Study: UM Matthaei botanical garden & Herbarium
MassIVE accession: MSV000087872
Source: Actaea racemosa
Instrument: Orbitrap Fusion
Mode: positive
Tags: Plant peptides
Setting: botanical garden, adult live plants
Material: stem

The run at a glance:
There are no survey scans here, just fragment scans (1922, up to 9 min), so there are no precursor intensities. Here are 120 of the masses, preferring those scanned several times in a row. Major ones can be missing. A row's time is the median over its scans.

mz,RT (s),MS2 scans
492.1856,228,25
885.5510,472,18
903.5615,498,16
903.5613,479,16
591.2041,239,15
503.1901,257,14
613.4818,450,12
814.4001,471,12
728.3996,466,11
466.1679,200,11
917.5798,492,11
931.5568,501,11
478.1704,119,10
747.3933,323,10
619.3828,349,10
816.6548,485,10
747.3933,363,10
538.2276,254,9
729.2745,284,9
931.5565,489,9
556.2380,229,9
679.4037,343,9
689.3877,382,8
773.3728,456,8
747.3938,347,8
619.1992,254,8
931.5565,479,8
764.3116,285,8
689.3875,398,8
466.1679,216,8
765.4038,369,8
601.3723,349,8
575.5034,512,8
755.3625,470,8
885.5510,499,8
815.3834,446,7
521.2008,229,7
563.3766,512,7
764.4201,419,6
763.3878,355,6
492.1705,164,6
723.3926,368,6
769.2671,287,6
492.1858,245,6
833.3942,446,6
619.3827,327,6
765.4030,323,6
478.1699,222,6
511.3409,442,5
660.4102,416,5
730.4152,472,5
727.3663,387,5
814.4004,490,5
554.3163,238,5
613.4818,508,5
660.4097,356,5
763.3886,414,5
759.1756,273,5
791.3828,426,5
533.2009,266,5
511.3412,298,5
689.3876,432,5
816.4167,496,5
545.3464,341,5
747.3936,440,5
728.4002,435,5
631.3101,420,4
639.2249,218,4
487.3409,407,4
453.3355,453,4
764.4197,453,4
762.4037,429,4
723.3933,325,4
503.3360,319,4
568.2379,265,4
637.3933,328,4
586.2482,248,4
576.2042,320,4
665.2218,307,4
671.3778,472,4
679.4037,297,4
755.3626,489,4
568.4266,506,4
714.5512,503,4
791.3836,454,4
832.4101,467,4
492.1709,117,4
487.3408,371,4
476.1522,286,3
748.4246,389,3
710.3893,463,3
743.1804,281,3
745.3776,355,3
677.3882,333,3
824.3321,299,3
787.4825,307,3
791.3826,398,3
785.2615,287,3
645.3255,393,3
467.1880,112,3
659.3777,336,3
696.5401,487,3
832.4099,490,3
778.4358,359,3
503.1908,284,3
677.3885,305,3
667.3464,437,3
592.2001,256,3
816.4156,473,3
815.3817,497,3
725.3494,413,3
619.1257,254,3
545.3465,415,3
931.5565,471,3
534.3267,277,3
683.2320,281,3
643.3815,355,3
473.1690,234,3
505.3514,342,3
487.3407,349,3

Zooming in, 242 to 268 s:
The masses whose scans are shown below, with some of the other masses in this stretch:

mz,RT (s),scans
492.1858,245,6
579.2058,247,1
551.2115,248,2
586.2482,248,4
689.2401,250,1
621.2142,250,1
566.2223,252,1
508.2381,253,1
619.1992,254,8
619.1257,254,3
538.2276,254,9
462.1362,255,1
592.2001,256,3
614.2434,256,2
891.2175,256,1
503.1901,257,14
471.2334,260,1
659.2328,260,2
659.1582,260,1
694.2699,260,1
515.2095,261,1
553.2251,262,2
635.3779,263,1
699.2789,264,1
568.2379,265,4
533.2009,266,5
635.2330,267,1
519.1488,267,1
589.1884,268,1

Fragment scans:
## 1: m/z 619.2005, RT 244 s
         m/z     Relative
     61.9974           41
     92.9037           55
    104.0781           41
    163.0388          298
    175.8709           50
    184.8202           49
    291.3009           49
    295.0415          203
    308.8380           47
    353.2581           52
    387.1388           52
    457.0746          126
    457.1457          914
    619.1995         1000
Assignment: C28H36NaO14+; most likely C28H36O14 as [M+Na]+. No structure assigned. (p = 0.90).
Peak assignments:
- 619.1995 = precursor
- 457.1457 = C22H26NaO9+
- 457.0746 = C20H18NaO11+
- 295.0415 = C11H12NaO8+
- 163.0388 = C9H7O3+

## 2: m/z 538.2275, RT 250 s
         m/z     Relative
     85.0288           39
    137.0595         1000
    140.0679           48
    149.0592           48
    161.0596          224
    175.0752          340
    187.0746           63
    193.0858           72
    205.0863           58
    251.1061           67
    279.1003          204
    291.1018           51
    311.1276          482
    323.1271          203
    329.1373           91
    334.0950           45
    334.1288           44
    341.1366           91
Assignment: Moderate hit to Dehydrodiconiferyl alcohol 4-O-beta-D-glucopyranoside, COc1cc(C2Oc3c(OC)cc(C=CCO)cc3C2CO)ccc1OC1OC(CO)C(O)C(O)C1O; C26H32O11 as [M+NH4]+. The formula is firmer than the structure. Class: 2-arylbenzofuran flavonoids.
Peak assignments:
- 329.1373 = C19H21O5+
- 311.1276 = C19H19O4+
- 291.1018 = C19H15O3+
- 251.1061 = C17H15O2+
- 205.0863 = C12H13O3+
- 193.0858 = C11H13O3+
- 187.0746 = C12H11O2+
- 175.0752 = C11H11O2+
- 161.0596 = C10H9O2+
- 149.0592 = C9H9O2+
- 137.0595 = C8H9O2+
- 85.0288 = C4H5O2+

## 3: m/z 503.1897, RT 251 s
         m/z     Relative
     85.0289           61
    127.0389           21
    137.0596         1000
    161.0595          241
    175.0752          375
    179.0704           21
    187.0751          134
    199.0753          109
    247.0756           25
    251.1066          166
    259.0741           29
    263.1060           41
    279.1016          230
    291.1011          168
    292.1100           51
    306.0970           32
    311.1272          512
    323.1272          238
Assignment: Elutes with scan 2, and the two masses fit one molecule, C26H32O11, as [M+NH4]+ there and [M+H-H2O]+ here. So this ion is probably C26H31O10+.
Peak assignments:
- 323.1272 = C20H19O4+
- 311.1272 = C19H19O4+
- 291.1011 = C19H15O3+
- 279.1016 = C18H15O3+
- 263.1060 = C18H15O2+
- 251.1066 = C17H15O2+
- 199.0753 = C13H11O2+
- 187.0751 = C12H11O2+
- 175.0752 = C11H11O2+
- 161.0595 = C10H9O2+
- 137.0596 = C8H9O2+
- 85.0289 = C4H5O2+

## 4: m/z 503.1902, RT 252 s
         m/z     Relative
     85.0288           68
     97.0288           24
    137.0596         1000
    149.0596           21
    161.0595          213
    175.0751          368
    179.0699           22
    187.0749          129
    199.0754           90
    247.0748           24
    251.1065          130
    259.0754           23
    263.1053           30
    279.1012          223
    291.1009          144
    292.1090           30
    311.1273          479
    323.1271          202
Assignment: Elutes with scan 2, and the two masses fit one molecule, C26H32O11, as [M+NH4]+ there and [M+H-H2O]+ here. So this ion is probably C26H31O10+.
Peak assignments:
- 323.1271 = C20H19O4+
- 311.1273 = C19H19O4+
- 291.1009 = C19H15O3+
- 279.1012 = C18H15O3+
- 251.1065 = C17H15O2+
- 199.0754 = C13H11O2+
- 187.0749 = C12H11O2+
- 175.0751 = C11H11O2+
- 161.0595 = C10H9O2+
- 137.0596 = C8H9O2+
- 85.0288 = C4H5O2+

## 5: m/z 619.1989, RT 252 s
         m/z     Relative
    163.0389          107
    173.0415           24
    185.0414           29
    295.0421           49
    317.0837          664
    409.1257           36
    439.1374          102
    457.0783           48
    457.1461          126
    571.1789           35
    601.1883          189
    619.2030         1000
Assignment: C28H36NaO14+; most likely C28H36O14 as [M+Na]+. No structure assigned. (p = 0.95).
Peak assignments:
- 619.2030 = precursor
- 601.1883 = C28H34NaO13+ loss of H2O
- 571.1789 = C27H32NaO12+ loss of CH4O2
- 457.1461 = C22H26NaO9+
- 439.1374 = C22H24NaO8+
- 409.1257 = C21H22NaO7+
- 317.0837 = C11H18NaO9+
- 295.0421 = C11H12NaO8+
- 185.0414 = C6H10NaO5+
- 163.0389 = C9H7O3+

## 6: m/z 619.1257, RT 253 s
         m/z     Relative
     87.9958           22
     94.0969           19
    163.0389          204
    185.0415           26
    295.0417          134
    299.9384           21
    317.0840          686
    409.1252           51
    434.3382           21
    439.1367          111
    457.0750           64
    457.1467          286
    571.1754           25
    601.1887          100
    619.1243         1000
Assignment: Best ion formula, uncertain: C26H28NaO16+. A better scan would help confirm this. (p = 0.75).
Peak assignments:
- 619.1243 = precursor
- 457.1467 = C22H26NaO9+
- 457.0750 = C20H18NaO11+
- 439.1367 = C22H24NaO8+
- 409.1252 = C21H22NaO7+
- 317.0840 = C11H18NaO9+
- 295.0417 = C11H12NaO8+
- 163.0389 = C9H7O3+

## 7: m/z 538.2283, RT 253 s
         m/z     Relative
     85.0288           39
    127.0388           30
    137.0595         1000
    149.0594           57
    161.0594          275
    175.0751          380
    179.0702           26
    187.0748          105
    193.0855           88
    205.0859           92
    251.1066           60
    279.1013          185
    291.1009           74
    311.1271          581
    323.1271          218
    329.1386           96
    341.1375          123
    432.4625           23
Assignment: [M+NH4]+ of C26H32O11. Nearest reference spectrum Dehydrodiconiferyl alcohol 4-O-beta-D-glucopyranoside, COc1cc(C2Oc3c(OC)cc(C=CCO)cc3C2CO)ccc1OC1OC(CO)C(O)C(O)C1O; the fit is partial, so an isomer is as likely. Compound class: Phenylpropanoids and polyketides > 2-arylbenzofuran flavonoids.
Peak assignments:
- 341.1375 = C20H21O5+
- 329.1386 = C19H21O5+
- 311.1271 = C19H19O4+
- 291.1009 = C19H15O3+
- 279.1013 = C18H15O3+
- 251.1066 = C17H15O2+
- 205.0859 = C12H13O3+
- 193.0855 = C11H13O3+
- 187.0748 = C12H11O2+
- 175.0751 = C11H11O2+
- 161.0594 = C10H9O2+
- 149.0594 = C9H9O2+
- 137.0595 = C8H9O2+
- 85.0288 = C4H5O2+

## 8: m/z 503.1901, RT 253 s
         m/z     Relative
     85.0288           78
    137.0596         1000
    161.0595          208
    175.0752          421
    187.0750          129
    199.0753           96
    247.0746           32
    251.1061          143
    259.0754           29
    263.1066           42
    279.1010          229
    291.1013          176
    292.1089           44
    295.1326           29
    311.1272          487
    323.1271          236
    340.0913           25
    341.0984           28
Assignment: Comes out with scan 2, and together they fit one molecule, C26H32O11, as [M+NH4]+ there and [M+H-H2O]+ here. That would make the ion C26H31O10+.
Peak assignments:
- 323.1271 = C20H19O4+
- 311.1272 = C19H19O4+
- 291.1013 = C19H15O3+
- 279.1010 = C18H15O3+
- 263.1066 = C18H15O2+
- 251.1061 = C17H15O2+
- 199.0753 = C13H11O2+
- 187.0750 = C12H11O2+
- 175.0752 = C11H11O2+
- 161.0595 = C10H9O2+
- 137.0596 = C8H9O2+
- 85.0288 = C4H5O2+

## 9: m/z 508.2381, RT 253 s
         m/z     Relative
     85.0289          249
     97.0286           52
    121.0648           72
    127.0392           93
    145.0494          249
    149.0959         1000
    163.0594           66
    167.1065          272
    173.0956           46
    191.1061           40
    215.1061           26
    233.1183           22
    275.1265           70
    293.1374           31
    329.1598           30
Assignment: C22H38NO12+; most likely C22H34O12 as [M+NH4]+. No structure assigned. (p = 0.98).
Peak assignments:
- 191.1061 = C12H15O2+
- 173.0956 = C12H13O+
- 167.1065 = C10H15O2+
- 163.0594 = C6H11O5+
- 149.0959 = C10H13O+
- 145.0494 = C6H9O4+
- 127.0392 = C6H7O3+
- 121.0648 = C8H9O+
- 97.0286 = C5H5O2+
- 85.0289 = C4H5O2+

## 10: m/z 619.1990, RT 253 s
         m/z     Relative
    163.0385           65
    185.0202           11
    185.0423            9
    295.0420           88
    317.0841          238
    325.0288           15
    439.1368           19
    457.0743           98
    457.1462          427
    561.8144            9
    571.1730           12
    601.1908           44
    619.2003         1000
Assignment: C28H36NaO14+; most likely C28H36O14 as [M+Na]+. No structure assigned. (p = 0.92).
Peak assignments:
- 619.2003 = precursor
- 601.1908 = C28H34NaO13+ loss of H2O
- 457.1462 = C22H26NaO9+
- 457.0743 = C20H18NaO11+
- 439.1368 = C22H24NaO8+
- 317.0841 = C11H18NaO9+
- 295.0420 = C11H12NaO8+
- 163.0385 = C9H7O3+

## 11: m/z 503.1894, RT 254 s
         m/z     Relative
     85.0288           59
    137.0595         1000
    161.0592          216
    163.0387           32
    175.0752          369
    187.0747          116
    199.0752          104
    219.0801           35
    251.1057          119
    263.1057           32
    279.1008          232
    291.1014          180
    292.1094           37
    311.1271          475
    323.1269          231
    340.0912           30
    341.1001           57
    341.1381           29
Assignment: Elutes with scan 2, and the two masses fit one molecule, C26H32O11, as [M+NH4]+ there and [M+H-H2O]+ here. That would make the ion C26H31O10+.
Peak assignments:
- 323.1269 = C20H19O4+
- 311.1271 = C19H19O4+
- 291.1014 = C19H15O3+
- 279.1008 = C18H15O3+
- 251.1057 = C17H15O2+
- 199.0752 = C13H11O2+
- 187.0747 = C12H11O2+
- 175.0752 = C11H11O2+
- 161.0592 = C10H9O2+
- 137.0595 = C8H9O2+
- 85.0288 = C4H5O2+

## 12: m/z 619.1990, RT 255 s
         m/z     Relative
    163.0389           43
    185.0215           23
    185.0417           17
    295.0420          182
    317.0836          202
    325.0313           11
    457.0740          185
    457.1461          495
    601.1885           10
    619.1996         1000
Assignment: C28H36NaO14+; most likely C28H36O14 as [M+Na]+. No structure assigned. (p = 0.94).
Peak assignments:
- 619.1996 = precursor
- 457.1461 = C22H26NaO9+
- 457.0740 = C20H18NaO11+
- 317.0836 = C11H18NaO9+
- 295.0420 = C11H12NaO8+
- 185.0215 = C9H6NaO3+
- 163.0389 = C9H7O3+

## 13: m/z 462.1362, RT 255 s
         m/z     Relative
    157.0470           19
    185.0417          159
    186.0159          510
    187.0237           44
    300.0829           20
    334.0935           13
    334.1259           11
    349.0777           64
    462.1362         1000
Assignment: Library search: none. Formula candidates: C20H25NNaO10+ 0.30.

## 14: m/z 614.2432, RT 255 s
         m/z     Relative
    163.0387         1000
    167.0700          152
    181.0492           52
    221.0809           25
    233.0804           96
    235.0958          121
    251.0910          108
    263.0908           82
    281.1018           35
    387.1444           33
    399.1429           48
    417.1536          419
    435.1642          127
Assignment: Elutes with scan 1, and the two masses fit one molecule, C28H36O14, as [M+Na]+ there and [M+NH4]+ here. So this ion is probably C28H40NO14+.
Peak assignments:
- 435.1642 = C22H27O9+
- 417.1536 = C22H25O8+
- 263.0908 = C14H15O5+
- 251.0910 = C13H15O5+
- 235.0958 = C13H15O4+
- 233.0804 = C13H13O4+
- 181.0492 = C9H9O4+
- 167.0700 = C9H11O3+
- 163.0387 = C9H7O3+

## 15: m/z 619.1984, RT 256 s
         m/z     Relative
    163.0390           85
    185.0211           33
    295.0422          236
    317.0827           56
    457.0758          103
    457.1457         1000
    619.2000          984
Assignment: C28H36NaO14+; most likely C28H36O14 as [M+Na]+. No structure assigned. (p = 0.94).
Peak assignments:
- 619.2000 = precursor
- 457.1457 = C22H26NaO9+
- 457.0758 = C20H18NaO11+
- 317.0827 = C20H13O4+
- 295.0422 = C11H12NaO8+
- 163.0390 = C9H7O3+

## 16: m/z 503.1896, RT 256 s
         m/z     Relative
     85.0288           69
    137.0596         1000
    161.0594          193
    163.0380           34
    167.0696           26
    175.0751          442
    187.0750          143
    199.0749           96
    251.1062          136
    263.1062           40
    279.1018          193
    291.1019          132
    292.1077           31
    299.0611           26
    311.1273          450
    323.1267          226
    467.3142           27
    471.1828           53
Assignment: Appears at about the same time as scan 2, and the two masses fit one molecule, C26H32O11, as [M+NH4]+ there and [M+H-H2O]+ here. The ion is then C26H31O10+.
Peak assignments:
- 323.1267 = C20H19O4+
- 311.1273 = C19H19O4+
- 291.1019 = C19H15O3+
- 279.1018 = C18H15O3+
- 251.1062 = C17H15O2+
- 199.0749 = C13H11O2+
- 187.0750 = C12H11O2+
- 175.0751 = C11H11O2+
- 161.0594 = C10H9O2+
- 137.0596 = C8H9O2+
- 85.0288 = C4H5O2+

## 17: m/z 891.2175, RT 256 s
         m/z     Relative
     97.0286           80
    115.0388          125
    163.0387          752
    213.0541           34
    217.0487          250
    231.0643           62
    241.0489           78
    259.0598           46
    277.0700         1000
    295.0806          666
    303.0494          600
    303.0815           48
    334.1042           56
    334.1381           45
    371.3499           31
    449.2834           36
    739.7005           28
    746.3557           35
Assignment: Best ion formula, uncertain: C40H43O23+. (p = 0.72).
Peak assignments:
- 303.0494 = C15H11O7+
- 295.0806 = C14H15O7+
- 277.0700 = C14H13O6+
- 259.0598 = C14H11O5+
- 241.0489 = C14H9O4+
- 231.0643 = C13H11O4+
- 217.0487 = C12H9O4+
- 163.0387 = C9H7O3+
- 115.0388 = C5H7O3+
- 97.0286 = C5H5O2+

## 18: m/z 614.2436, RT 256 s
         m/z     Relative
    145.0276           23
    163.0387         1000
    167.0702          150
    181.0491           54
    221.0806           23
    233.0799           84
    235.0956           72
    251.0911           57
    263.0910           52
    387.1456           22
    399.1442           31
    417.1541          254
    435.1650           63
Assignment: This mass peaks at the same time as that of scan 1, and together they fit one molecule, C28H36O14, as [M+Na]+ there and [M+NH4]+ here. So this ion is probably C28H40NO14+.
Peak assignments:
- 435.1650 = C22H27O9+
- 417.1541 = C22H25O8+
- 263.0910 = C14H15O5+
- 251.0911 = C13H15O5+
- 235.0956 = C13H15O4+
- 233.0799 = C13H13O4+
- 181.0491 = C9H9O4+
- 167.0702 = C9H11O3+
- 163.0387 = C9H7O3+

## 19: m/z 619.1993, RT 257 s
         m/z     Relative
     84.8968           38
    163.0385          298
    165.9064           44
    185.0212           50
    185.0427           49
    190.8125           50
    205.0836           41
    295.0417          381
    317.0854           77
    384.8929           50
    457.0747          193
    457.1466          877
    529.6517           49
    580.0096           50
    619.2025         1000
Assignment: C28H36NaO14+; most likely C28H36O14 as [M+Na]+. No structure assigned. (p = 0.92).
Peak assignments:
- 619.2025 = precursor
- 457.1466 = C22H26NaO9+
- 457.0747 = C20H18NaO11+
- 295.0417 = C11H12NaO8+
- 205.0836 = C10H14NaO3+
- 185.0427 = C6H10NaO5+
- 185.0212 = C9H6NaO3+
- 163.0385 = C9H7O3+

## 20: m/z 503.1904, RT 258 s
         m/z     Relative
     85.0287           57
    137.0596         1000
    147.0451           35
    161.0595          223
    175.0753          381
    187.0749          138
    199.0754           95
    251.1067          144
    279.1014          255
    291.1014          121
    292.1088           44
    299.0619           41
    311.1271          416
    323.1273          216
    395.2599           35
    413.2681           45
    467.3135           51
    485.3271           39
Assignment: Appears at about the same time as scan 2, and together they fit one molecule, C26H32O11, as [M+NH4]+ there and [M+H-H2O]+ here. So this ion is probably C26H31O10+.
Peak assignments:
- 323.1273 = C20H19O4+
- 311.1271 = C19H19O4+
- 291.1014 = C19H15O3+
- 279.1014 = C18H15O3+
- 251.1067 = C17H15O2+
- 199.0754 = C13H11O2+
- 187.0749 = C12H11O2+
- 175.0753 = C11H11O2+
- 161.0595 = C10H9O2+
- 137.0596 = C8H9O2+
- 85.0287 = C4H5O2+

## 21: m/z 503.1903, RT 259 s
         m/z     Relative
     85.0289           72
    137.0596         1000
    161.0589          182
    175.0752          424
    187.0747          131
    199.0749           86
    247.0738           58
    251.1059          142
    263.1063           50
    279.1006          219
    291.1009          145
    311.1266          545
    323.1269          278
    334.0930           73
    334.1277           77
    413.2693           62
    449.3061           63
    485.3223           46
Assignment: Comes out with scan 2, and together they fit one molecule, C26H32O11, as [M+NH4]+ there and [M+H-H2O]+ here. The ion is then C26H31O10+.
Peak assignments:
- 323.1269 = C20H19O4+
- 311.1266 = C19H19O4+
- 291.1009 = C19H15O3+
- 279.1006 = C18H15O3+
- 263.1063 = C18H15O2+
- 251.1059 = C17H15O2+
- 199.0749 = C13H11O2+
- 187.0747 = C12H11O2+
- 175.0752 = C11H11O2+
- 161.0589 = C10H9O2+
- 137.0596 = C8H9O2+
- 85.0289 = C4H5O2+

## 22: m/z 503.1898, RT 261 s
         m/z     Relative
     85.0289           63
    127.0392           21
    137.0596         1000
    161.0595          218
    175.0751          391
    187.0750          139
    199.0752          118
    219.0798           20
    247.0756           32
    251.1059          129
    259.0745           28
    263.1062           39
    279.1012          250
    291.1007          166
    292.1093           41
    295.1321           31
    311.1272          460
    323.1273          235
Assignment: Comes out with scan 2, and the two masses fit one molecule, C26H32O11, as [M+NH4]+ there and [M+H-H2O]+ here. That would make the ion C26H31O10+.
Peak assignments:
- 323.1273 = C20H19O4+
- 311.1272 = C19H19O4+
- 291.1007 = C19H15O3+
- 279.1012 = C18H15O3+
- 251.1059 = C17H15O2+
- 199.0752 = C13H11O2+
- 187.0750 = C12H11O2+
- 175.0751 = C11H11O2+
- 161.0595 = C10H9O2+
- 137.0596 = C8H9O2+
- 85.0289 = C4H5O2+

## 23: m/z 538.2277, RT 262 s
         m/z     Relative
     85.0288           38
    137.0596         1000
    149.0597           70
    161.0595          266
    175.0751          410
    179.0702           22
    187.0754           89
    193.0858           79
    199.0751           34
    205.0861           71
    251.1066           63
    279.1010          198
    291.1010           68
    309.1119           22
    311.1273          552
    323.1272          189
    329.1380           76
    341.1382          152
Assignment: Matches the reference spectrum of Dehydrodiconiferyl alcohol 4-O-beta-D-glucopyranoside. Formula C26H32O11, ion [M+NH4]+, structure O(C)c1cc(C=CCO)cc2c1OC(c1ccc(OC3OC(CO)C(O)C(O)C3O)c(OC)c1)C2CO. Stereochemistry is not determined. Class: 2-arylbenzofuran flavonoids.
Peak assignments:
- 341.1382 = C20H21O5+
- 329.1380 = C19H21O5+
- 311.1273 = C19H19O4+
- 291.1010 = C19H15O3+
- 279.1010 = C18H15O3+
- 251.1066 = C17H15O2+
- 205.0861 = C12H13O3+
- 199.0751 = C13H11O2+
- 193.0858 = C11H13O3+
- 187.0754 = C12H11O2+
- 175.0751 = C11H11O2+
- 161.0595 = C10H9O2+
- 149.0597 = C9H9O2+
- 137.0596 = C8H9O2+
- 85.0288 = C4H5O2+

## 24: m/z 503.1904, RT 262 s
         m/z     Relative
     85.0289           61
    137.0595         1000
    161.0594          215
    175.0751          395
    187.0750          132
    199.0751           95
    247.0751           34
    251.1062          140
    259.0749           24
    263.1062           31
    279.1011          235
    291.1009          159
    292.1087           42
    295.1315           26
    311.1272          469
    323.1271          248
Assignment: Elutes with scan 23, and together they fit one molecule, C26H32O11, as [M+NH4]+ there and [M+H-H2O]+ here. That would make the ion C26H31O10+.
Peak assignments:
- 323.1271 = C20H19O4+
- 311.1272 = C19H19O4+
- 291.1009 = C19H15O3+
- 279.1011 = C18H15O3+
- 251.1062 = C17H15O2+
- 199.0751 = C13H11O2+
- 187.0750 = C12H11O2+
- 175.0751 = C11H11O2+
- 161.0594 = C10H9O2+
- 137.0595 = C8H9O2+
- 85.0289 = C4H5O2+

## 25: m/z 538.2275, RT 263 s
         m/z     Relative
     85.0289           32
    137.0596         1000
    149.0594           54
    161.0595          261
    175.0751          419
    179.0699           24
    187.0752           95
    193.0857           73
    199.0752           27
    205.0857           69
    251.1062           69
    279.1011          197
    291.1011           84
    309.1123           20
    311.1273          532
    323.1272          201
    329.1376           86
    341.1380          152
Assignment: Dehydrodiconiferyl alcohol 4-O-beta-D-glucopyranoside, C26H32O11, [M+NH4]+, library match (level 2). SMILES COc1cc(C2Oc3c(OC)cc(C=CCO)cc3C2CO)ccc1OC1OC(CO)C(O)C(O)C1O Regioisomers cannot be ruled out by MS2. (Phenylpropanoids and polyketides / 2-arylbenzofuran flavonoids).
Peak assignments:
- 341.1380 = C20H21O5+
- 329.1376 = C19H21O5+
- 311.1273 = C19H19O4+
- 291.1011 = C19H15O3+
- 279.1011 = C18H15O3+
- 251.1062 = C17H15O2+
- 205.0857 = C12H13O3+
- 199.0752 = C13H11O2+
- 193.0857 = C11H13O3+
- 187.0752 = C12H11O2+
- 175.0751 = C11H11O2+
- 161.0595 = C10H9O2+
- 149.0594 = C9H9O2+
- 137.0596 = C8H9O2+
- 85.0289 = C4H5O2+

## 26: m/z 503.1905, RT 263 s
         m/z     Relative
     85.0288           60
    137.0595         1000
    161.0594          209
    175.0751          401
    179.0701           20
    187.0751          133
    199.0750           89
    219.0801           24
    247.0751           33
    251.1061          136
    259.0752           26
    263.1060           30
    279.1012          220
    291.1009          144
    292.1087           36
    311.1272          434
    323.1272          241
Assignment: Comes out with scan 23, and the two masses fit one molecule, C26H32O11, as [M+NH4]+ there and [M+H-H2O]+ here. So this ion is probably C26H31O10+.
Peak assignments:
- 323.1272 = C20H19O4+
- 311.1272 = C19H19O4+
- 291.1009 = C19H15O3+
- 279.1012 = C18H15O3+
- 251.1061 = C17H15O2+
- 199.0750 = C13H11O2+
- 187.0751 = C12H11O2+
- 175.0751 = C11H11O2+
- 161.0594 = C10H9O2+
- 137.0595 = C8H9O2+
- 85.0288 = C4H5O2+

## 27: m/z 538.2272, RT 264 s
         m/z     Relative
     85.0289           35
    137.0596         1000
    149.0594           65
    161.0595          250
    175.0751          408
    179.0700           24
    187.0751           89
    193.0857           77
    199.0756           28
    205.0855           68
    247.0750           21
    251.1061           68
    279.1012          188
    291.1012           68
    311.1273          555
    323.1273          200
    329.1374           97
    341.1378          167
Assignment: Putatively Dehydrodiconiferyl alcohol 4-O-beta-D-glucopyranoside (C26H32O11, [M+NH4]+): COc1cc(C2Oc3c(OC)cc(C=CCO)cc3C2CO)ccc1OC1OC(CO)C(O)C(O)C1O Stereochemistry is not determined. Compound class: Phenylpropanoids and polyketides / 2-arylbenzofuran flavonoids.
Peak assignments:
- 341.1378 = C20H21O5+
- 329.1374 = C19H21O5+
- 311.1273 = C19H19O4+
- 291.1012 = C19H15O3+
- 279.1012 = C18H15O3+
- 251.1061 = C17H15O2+
- 247.0750 = C17H11O2+
- 205.0855 = C12H13O3+
- 199.0756 = C13H11O2+
- 193.0857 = C11H13O3+
- 187.0751 = C12H11O2+
- 175.0751 = C11H11O2+
- 161.0595 = C10H9O2+
- 149.0594 = C9H9O2+
- 137.0596 = C8H9O2+
- 85.0289 = C4H5O2+

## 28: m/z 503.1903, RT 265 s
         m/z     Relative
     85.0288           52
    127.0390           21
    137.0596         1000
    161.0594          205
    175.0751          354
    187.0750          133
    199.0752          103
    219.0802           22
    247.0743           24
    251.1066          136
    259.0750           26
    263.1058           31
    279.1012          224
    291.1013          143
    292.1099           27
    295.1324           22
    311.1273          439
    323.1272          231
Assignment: Comes out with scan 23, and the two masses fit one molecule, C26H32O11, as [M+NH4]+ there and [M+H-H2O]+ here. That would make the ion C26H31O10+.
Peak assignments:
- 323.1272 = C20H19O4+
- 311.1273 = C19H19O4+
- 291.1013 = C19H15O3+
- 279.1012 = C18H15O3+
- 251.1066 = C17H15O2+
- 199.0752 = C13H11O2+
- 187.0750 = C12H11O2+
- 175.0751 = C11H11O2+
- 161.0594 = C10H9O2+
- 137.0596 = C8H9O2+
- 85.0288 = C4H5O2+

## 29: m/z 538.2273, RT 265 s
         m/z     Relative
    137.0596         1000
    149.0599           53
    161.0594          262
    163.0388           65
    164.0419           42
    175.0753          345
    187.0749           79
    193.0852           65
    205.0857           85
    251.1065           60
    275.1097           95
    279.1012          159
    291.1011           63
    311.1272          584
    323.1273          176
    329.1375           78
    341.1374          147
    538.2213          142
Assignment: Level 3: C26H32O11 | [M+NH4]+ | Dehydrodiconiferyl alcohol 4-O-beta-D-glucopyranoside or isomer | COc1cc(C2Oc3c(OC)cc(C=CCO)cc3C2CO)ccc1OC1OC(CO)C(O)C(O)C1O. Belongs to 2-arylbenzofuran flavonoids.
Peak assignments:
- 341.1374 = C20H21O5+
- 329.1375 = C19H21O5+
- 311.1272 = C19H19O4+
- 291.1011 = C19H15O3+
- 279.1012 = C18H15O3+
- 251.1065 = C17H15O2+
- 205.0857 = C12H13O3+
- 193.0852 = C11H13O3+
- 187.0749 = C12H11O2+
- 175.0753 = C11H11O2+
- 161.0594 = C10H9O2+
- 149.0599 = C9H9O2+
- 137.0596 = C8H9O2+

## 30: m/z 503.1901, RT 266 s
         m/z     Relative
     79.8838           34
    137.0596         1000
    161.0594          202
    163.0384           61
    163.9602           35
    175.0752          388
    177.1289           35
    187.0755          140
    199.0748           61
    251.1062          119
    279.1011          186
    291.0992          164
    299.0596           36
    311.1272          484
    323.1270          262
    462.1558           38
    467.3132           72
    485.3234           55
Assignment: Appears at about the same time as scan 23, and the two masses fit one molecule, C26H32O11, as [M+NH4]+ there and [M+H-H2O]+ here. So this ion is probably C26H31O10+.
Peak assignments:
- 323.1270 = C20H19O4+
- 311.1272 = C19H19O4+
- 279.1011 = C18H15O3+
- 251.1062 = C17H15O2+
- 199.0748 = C13H11O2+
- 187.0755 = C12H11O2+
- 175.0752 = C11H11O2+
- 163.0384 = C9H7O3+
- 161.0594 = C10H9O2+
- 137.0596 = C8H9O2+

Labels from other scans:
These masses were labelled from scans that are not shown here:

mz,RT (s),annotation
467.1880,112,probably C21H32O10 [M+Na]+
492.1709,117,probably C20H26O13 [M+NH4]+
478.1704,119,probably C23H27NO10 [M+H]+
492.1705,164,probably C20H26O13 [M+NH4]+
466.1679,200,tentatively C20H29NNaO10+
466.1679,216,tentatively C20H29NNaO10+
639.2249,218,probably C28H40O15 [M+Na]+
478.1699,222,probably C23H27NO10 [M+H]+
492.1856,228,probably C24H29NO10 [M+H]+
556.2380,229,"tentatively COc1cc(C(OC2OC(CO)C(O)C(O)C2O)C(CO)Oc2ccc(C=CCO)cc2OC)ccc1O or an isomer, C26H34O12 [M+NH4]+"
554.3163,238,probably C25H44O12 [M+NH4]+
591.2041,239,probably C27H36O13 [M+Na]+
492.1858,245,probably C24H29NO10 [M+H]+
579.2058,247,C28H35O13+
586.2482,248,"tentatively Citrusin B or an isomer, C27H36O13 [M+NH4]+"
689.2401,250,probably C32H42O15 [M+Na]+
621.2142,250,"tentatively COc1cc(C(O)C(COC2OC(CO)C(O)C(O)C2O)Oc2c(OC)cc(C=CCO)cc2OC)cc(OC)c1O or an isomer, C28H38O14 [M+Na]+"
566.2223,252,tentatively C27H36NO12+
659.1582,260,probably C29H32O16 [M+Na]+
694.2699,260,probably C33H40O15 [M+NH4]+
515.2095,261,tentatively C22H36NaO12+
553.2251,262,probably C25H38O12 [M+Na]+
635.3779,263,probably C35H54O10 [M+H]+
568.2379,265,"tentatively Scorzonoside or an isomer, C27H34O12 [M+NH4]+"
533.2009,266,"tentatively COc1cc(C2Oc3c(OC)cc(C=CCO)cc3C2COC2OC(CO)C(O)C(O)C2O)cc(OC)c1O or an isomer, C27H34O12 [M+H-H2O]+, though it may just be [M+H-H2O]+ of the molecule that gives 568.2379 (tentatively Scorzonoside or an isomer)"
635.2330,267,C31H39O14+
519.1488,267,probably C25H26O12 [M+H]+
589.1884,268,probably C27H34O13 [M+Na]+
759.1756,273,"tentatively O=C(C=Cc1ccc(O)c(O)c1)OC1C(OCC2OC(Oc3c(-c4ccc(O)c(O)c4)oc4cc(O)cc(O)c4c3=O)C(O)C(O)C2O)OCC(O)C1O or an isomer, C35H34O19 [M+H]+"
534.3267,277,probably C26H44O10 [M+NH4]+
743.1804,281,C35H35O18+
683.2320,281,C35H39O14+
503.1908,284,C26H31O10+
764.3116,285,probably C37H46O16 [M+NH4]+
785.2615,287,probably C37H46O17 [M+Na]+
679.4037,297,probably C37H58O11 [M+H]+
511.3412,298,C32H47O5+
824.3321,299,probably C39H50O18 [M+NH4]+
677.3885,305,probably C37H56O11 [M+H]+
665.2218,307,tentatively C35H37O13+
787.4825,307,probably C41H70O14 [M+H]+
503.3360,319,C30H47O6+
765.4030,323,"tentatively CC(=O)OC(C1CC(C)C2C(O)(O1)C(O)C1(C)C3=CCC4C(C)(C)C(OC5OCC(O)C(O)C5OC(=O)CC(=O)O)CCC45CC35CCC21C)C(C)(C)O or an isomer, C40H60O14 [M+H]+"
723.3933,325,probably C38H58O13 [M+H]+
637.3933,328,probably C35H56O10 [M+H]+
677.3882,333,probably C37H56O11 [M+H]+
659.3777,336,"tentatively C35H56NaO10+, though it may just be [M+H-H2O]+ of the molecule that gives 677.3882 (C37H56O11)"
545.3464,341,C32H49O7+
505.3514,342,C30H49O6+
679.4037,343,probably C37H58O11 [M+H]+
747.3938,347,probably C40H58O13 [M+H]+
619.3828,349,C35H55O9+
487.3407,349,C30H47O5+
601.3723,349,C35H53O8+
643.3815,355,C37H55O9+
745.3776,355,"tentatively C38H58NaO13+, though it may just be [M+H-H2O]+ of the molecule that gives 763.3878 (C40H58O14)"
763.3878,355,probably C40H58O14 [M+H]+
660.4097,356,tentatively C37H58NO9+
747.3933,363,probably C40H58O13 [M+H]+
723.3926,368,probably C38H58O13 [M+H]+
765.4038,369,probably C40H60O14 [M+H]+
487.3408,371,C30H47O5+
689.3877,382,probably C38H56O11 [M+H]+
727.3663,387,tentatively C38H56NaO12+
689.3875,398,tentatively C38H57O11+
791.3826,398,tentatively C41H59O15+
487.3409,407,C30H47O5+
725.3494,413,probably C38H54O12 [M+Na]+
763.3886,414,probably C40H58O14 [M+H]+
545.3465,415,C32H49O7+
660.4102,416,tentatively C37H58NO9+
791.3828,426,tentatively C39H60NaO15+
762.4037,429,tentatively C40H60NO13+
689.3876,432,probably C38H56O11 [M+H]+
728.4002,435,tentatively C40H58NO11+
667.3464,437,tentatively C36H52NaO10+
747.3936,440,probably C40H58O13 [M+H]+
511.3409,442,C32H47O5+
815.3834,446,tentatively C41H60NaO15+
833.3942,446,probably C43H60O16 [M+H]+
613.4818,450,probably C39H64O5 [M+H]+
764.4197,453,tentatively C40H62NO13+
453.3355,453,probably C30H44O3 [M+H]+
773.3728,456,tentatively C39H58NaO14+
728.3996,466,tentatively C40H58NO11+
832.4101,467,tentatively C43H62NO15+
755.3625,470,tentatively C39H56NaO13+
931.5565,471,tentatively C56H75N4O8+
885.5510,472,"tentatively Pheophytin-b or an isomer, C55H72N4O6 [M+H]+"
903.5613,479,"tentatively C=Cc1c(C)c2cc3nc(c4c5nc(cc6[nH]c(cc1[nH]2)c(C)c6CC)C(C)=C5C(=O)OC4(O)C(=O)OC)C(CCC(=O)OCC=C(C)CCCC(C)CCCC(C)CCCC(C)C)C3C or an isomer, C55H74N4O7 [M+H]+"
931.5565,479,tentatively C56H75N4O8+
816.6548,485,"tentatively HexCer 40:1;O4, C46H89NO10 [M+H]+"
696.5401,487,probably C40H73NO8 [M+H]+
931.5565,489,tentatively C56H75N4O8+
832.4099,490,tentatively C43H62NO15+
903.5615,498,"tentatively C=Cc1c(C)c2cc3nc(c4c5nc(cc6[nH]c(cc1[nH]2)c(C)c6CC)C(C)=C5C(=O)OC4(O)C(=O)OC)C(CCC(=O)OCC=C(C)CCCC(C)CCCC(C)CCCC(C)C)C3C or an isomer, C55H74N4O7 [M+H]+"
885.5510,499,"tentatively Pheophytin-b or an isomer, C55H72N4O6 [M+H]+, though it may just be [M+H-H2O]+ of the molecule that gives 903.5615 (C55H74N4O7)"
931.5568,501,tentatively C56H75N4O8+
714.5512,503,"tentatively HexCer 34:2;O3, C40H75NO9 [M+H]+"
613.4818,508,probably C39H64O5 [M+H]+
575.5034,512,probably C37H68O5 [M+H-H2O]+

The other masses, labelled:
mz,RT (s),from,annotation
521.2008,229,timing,probably [M+H-H2O]+ of the molecule that gives 556.2380 (C26H34O12)
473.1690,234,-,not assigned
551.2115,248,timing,probably [M+H-H2O]+ of the molecule that gives 586.2482 (tentatively Citrusin B or an isomer)
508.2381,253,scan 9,probably C22H34O12 [M+NH4]+
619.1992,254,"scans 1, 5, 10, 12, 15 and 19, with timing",probably [M+Na]+ of the molecule that gives 614.2434 (C28H36O14)
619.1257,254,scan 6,tentatively C26H28NaO16+
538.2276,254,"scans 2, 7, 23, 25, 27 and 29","putatively Dehydrodiconiferyl alcohol 4-O-beta-D-glucopyranoside or an isomer, C26H32O11 [M+NH4]+"
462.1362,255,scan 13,not assigned
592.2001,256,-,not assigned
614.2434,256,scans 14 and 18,probably C28H36O14 [M+NH4]+
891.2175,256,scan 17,tentatively C40H43O23+
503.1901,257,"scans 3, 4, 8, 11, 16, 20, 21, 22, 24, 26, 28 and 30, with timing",probably [M+H-H2O]+ of the molecule that gives 538.2276 (C26H32O11)
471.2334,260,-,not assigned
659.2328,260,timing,probably [M+H-H2O]+ of the molecule that gives 694.2699 (C33H40O15)
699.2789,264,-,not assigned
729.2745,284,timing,probably [M+H-H2O]+ of the molecule that gives 764.3116 (C37H46O16)
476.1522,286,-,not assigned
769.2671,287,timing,probably [M+Na]+ of the molecule that gives 764.3116 (C37H46O16)
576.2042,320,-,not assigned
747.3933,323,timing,probably [M+H-H2O]+ of the molecule that gives 765.4030 (C40H60O14)
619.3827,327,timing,probably [M+H-H2O]+ of the molecule that gives 637.3933 (C35H56O10)
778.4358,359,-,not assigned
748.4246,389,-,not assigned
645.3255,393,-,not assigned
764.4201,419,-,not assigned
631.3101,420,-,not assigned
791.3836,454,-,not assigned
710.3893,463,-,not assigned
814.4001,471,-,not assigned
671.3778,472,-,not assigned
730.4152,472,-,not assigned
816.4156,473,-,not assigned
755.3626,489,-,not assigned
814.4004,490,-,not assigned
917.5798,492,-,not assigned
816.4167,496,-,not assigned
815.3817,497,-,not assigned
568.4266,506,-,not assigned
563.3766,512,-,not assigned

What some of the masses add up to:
- At 229 s, 2 masses probably come from one molecule, tentatively COc1cc(C(OC2OC(CO)C(O)C(O)C2O)C(CO)Oc2ccc(C=CCO)cc2OC)ccc1O or an isomer (C26H34O12): 556.2380 [M+NH4]+ and 521.2008 [M+H-H2O]+.
- At 248 s, 2 masses probably come from one molecule, tentatively Citrusin B or an isomer (C27H36O13): 586.2482 [M+NH4]+ and 551.2115 [M+H-H2O]+.
- At 254 s, 2 masses probably come from one molecule, putatively Dehydrodiconiferyl alcohol 4-O-beta-D-glucopyranoside or an isomer (C26H32O11): 538.2276 [M+NH4]+ and 503.1901 [M+H-H2O]+.
- At 256 s, 2 masses probably come from one molecule, C28H36O14: 614.2434 [M+NH4]+ and 619.1992 [M+Na]+.
- At 260 s, 2 masses probably come from one molecule, C33H40O15: 694.2699 [M+NH4]+ and 659.2328 [M+H-H2O]+.
- At 285 s, 3 masses probably come from one molecule, C37H46O16: 764.3116 [M+NH4]+, 769.2671 [M+Na]+ and 729.2745 [M+H-H2O]+.
- At 323 s, 2 masses probably come from one molecule, tentatively CC(=O)OC(C1CC(C)C2C(O)(O1)C(O)C1(C)C3=CCC4C(C)(C)C(OC5OCC(O)C(O)C5OC(=O)CC(=O)O)CCC45CC35CCC21C)C(C)(C)O or an isomer (C40H60O14): 765.4030 [M+H]+ and 747.3933 [M+H-H2O]+.
- At 328 s, 2 masses probably come from one molecule, C35H56O10: 637.3933 [M+H]+ and 619.3827 [M+H-H2O]+.